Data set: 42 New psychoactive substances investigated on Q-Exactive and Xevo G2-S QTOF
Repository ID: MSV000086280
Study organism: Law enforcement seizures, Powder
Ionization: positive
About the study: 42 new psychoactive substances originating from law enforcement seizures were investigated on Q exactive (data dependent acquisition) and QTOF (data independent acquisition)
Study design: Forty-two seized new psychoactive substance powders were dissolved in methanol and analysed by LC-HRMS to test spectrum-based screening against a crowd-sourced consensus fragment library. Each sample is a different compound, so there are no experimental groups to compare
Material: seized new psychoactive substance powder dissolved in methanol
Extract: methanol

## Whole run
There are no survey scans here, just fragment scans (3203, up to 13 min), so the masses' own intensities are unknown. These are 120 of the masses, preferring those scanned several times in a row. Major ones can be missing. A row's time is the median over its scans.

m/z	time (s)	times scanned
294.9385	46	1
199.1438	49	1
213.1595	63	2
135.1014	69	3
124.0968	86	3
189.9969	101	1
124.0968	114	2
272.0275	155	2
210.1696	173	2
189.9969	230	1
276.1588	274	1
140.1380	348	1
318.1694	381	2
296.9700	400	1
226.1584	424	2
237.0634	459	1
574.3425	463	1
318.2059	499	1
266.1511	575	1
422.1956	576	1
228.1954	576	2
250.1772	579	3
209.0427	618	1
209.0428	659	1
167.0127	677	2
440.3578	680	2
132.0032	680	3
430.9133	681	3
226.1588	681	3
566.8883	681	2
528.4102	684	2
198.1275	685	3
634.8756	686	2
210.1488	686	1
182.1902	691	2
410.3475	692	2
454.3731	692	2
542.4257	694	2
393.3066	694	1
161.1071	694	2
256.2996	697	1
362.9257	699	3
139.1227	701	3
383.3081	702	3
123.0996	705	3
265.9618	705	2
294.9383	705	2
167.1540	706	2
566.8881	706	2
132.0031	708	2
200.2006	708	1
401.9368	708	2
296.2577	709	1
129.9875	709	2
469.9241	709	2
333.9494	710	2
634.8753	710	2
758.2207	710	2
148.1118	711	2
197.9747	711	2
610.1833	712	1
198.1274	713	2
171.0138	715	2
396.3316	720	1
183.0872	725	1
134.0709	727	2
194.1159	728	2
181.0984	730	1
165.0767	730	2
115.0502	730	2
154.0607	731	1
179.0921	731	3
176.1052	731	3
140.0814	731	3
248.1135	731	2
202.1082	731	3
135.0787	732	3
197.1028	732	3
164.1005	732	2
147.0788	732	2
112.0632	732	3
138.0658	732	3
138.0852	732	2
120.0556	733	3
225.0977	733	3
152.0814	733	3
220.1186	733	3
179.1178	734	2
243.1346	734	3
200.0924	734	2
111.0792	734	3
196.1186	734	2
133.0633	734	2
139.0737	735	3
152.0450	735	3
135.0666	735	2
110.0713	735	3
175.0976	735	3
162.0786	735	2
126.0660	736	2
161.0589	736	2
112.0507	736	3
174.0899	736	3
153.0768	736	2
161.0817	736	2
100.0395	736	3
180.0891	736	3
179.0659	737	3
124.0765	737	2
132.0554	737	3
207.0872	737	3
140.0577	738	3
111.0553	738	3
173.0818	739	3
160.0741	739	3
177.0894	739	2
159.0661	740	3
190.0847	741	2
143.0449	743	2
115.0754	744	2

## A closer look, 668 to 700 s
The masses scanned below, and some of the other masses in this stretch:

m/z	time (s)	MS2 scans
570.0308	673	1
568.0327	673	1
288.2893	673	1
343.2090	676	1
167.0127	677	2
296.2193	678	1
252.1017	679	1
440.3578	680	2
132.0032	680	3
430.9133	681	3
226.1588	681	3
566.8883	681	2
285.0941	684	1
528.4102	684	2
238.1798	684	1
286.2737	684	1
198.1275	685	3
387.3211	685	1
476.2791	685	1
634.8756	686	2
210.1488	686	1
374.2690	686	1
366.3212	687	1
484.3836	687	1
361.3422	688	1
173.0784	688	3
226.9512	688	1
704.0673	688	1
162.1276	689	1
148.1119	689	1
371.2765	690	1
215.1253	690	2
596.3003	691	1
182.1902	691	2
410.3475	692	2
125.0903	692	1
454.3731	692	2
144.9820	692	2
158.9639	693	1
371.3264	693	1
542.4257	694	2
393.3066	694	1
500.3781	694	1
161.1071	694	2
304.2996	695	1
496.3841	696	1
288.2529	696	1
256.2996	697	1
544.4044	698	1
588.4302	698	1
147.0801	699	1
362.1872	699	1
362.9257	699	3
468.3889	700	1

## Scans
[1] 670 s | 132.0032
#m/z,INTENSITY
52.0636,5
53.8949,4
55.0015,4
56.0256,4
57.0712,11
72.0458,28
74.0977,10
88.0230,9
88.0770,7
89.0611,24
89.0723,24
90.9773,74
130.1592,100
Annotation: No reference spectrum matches. No formula scored well.

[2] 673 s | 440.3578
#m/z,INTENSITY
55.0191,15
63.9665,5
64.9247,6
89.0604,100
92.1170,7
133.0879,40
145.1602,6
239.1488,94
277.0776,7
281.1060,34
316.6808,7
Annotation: Best ion formula, uncertain: C22H50NO7+. This spectrum alone may not be enough to confirm it. Estimated probability 0.69.
Chance of each structure for C22H46O7 [M+NH4]+:
CCCCCCCCCCOCCOCCOCCOCCOCCOCCO (30%)
CC(C)CCCCCCCOCCOCCOCCOCCOCCOCCO (3%)
something else (67%)

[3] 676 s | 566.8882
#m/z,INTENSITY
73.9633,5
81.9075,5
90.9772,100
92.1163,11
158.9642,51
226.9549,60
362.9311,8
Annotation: Likely salt cluster ion. Estimated probability 0.80.

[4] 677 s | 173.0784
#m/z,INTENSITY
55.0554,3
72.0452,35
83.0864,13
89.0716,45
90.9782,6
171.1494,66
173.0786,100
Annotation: Composition C6H14NaO4+; not identified further. This ion alone may not settle the call. Some main peaks are unassigned, so the spectrum may be mixed.

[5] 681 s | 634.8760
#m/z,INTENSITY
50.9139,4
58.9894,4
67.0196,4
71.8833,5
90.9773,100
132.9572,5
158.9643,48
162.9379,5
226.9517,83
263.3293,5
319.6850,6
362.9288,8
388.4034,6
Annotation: Likely salt cluster ion. Estimated probability 0.80.

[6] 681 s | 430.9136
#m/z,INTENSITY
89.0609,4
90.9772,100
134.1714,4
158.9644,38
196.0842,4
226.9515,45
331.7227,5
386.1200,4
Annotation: Likely salt cluster ion. Estimated probability 0.80.

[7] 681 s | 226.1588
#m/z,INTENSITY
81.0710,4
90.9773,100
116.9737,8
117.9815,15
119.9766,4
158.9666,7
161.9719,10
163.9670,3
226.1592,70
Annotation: Best ion formula, uncertain: C16H20N+. This ion alone may not settle the call. Some main peaks are unassigned, so the spectrum may be mixed.

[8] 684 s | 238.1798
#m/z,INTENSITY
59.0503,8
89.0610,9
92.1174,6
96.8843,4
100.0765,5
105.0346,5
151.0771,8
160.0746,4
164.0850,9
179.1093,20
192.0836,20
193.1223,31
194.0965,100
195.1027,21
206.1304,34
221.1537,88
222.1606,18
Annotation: Peaks explained: 221.1537 C14H21O2+, 193.1223 C12H17O2+, 151.0771 C9H11O2+. Composition C14H24NO2+; not identified further. Estimated probability 0.95.

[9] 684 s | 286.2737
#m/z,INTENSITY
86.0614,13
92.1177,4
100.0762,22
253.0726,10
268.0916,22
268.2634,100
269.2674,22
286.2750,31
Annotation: Composition C17H36NO2+; not identified further. Estimated probability 1.00.

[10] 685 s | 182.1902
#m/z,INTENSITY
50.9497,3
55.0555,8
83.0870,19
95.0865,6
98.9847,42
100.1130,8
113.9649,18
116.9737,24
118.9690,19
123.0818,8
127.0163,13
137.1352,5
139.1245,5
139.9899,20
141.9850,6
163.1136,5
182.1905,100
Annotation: Composition C12H24N+; not identified further. Some main peaks are unassigned, so the spectrum may be mixed.

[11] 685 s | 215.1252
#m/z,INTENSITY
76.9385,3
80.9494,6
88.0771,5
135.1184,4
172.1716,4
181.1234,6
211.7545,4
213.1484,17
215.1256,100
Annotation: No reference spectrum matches. No formula scored well.

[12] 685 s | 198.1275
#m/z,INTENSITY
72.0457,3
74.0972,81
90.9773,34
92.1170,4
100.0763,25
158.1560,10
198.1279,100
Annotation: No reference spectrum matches. No formula scored well. Fragments with one fitting formula: 74.0972 C4H12N+.

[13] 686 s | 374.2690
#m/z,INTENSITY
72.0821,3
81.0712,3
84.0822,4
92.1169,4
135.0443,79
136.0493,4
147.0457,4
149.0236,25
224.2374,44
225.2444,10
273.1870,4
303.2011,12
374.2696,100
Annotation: Best ion formula, uncertain: C23H36NO3+. Estimated probability 0.55.

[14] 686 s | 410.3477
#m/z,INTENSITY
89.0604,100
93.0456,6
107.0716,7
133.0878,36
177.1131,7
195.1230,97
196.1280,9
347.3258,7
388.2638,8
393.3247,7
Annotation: Ion C21H48NO6+, likely [M+NH4]+ of C21H44O6; structure open. Estimated probability 0.83.

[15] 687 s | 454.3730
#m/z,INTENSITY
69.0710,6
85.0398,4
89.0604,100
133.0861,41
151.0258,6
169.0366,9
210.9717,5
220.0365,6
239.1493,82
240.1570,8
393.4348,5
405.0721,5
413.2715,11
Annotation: Peaks explained: 239.1493 C10H23O6+, 133.0861 C6H13O3+, 89.0604 C4H9O2+. Ion C23H52NO7+, likely [M+NH4]+ of C23H48O7; structure open. Estimated probability 0.77.

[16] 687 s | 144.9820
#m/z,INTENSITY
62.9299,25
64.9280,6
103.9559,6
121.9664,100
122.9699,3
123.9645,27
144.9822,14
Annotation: Likely inorganic or metal-containing ion. Estimated probability 0.80.

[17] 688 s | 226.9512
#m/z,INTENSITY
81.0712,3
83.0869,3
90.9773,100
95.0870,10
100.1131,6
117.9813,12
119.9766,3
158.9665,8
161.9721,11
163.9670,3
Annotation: Likely salt cluster ion. Estimated probability 0.80.

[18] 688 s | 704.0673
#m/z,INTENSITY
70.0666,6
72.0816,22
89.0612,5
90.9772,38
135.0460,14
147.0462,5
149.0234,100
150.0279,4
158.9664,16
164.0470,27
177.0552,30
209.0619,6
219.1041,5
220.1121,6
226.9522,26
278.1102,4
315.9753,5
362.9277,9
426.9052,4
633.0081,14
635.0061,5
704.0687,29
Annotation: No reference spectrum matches. No formula scored well. Fragments with one fitting formula: 72.0816 C4H10N+, 70.0666 C4H8N+.

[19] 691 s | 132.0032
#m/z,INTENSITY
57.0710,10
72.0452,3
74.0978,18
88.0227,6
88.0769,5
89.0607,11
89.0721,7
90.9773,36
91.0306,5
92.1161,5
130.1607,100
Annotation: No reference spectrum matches. No formula scored well.

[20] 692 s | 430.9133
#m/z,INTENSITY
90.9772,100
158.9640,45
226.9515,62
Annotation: Likely salt cluster ion. Estimated probability 0.80.

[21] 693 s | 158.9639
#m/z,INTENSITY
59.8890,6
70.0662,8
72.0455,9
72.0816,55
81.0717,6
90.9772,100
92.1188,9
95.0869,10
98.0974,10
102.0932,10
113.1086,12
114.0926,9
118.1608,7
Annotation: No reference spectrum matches. No formula scored well.

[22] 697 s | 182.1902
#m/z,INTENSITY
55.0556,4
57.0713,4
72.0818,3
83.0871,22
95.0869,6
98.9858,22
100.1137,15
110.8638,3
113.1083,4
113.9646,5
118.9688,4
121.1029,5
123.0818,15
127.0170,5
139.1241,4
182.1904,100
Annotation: Fragments: 100.1137 C6H14N+, 95.0869 C7H11+, 83.0871 C6H11+, 55.0556 C4H7+. Composition C12H24N+; not identified further.

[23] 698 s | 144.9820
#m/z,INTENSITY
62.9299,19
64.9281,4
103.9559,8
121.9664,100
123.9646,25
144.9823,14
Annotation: Likely inorganic or metal-containing ion. Estimated probability 0.80.

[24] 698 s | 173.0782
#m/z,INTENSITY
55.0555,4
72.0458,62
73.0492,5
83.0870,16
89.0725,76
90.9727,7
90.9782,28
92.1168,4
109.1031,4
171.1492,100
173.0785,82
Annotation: Best ion formula, uncertain: C6H14NaO4+. This ion alone may not settle the call. Some main peaks are unassigned, so the spectrum may be mixed.

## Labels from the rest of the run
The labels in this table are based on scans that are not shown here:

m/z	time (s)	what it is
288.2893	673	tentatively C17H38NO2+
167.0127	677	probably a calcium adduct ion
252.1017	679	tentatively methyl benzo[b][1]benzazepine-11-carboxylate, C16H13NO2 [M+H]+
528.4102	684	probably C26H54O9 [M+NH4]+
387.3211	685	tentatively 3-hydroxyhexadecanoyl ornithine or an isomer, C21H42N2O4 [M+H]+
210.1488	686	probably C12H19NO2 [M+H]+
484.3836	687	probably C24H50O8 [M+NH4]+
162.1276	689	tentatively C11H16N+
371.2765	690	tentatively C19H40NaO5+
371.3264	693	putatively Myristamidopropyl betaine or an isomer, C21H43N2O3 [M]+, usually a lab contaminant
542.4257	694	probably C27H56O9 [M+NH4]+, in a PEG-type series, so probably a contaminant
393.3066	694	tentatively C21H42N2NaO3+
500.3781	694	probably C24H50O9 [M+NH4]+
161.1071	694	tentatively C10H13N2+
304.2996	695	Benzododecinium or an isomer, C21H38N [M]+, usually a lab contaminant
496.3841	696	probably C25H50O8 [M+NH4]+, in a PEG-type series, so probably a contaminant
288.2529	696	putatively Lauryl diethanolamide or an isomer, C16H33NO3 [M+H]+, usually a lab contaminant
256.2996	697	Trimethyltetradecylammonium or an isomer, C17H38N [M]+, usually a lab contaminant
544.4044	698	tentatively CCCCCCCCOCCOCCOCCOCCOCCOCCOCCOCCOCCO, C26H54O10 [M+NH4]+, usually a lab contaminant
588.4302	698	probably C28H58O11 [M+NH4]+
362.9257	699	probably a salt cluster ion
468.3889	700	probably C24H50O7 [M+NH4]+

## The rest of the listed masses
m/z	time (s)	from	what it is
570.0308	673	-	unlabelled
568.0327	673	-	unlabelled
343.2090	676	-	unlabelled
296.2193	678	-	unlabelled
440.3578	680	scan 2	tentatively C22H50NO7+
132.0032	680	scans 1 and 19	unlabelled
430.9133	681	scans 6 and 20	probably a salt cluster ion
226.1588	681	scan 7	tentatively C16H20N+ (the spectrum may be mixed)
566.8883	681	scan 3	probably a salt cluster ion
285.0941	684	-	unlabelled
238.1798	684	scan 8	C14H24NO2+
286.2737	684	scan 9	C17H36NO2+
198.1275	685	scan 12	unlabelled
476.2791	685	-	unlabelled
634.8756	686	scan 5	probably a salt cluster ion
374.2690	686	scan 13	tentatively C23H36NO3+
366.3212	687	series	probably an ethoxylated polymer, in a series with steps of C2H4O
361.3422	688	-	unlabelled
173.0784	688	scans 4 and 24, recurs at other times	probably C6H14NaO4+ (the spectrum may be mixed) (perhaps background, or a peak's tail)
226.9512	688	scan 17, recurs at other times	probably a salt cluster ion (perhaps background, or a peak's tail)
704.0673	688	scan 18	unlabelled
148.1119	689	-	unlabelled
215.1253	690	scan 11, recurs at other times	unlabelled (perhaps background, or a peak's tail)
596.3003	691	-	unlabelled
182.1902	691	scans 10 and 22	probably C12H24N+ (the spectrum may be mixed)
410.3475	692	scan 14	probably C21H44O6 [M+NH4]+, in a PEG-type series, so probably a contaminant
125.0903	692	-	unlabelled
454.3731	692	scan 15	probably C23H48O7 [M+NH4]+, in a PEG-type series, so probably a contaminant
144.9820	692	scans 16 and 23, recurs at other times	probably an inorganic or metal-containing ion (perhaps background, or a peak's tail)
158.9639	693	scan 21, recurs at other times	unlabelled (perhaps background, or a peak's tail)
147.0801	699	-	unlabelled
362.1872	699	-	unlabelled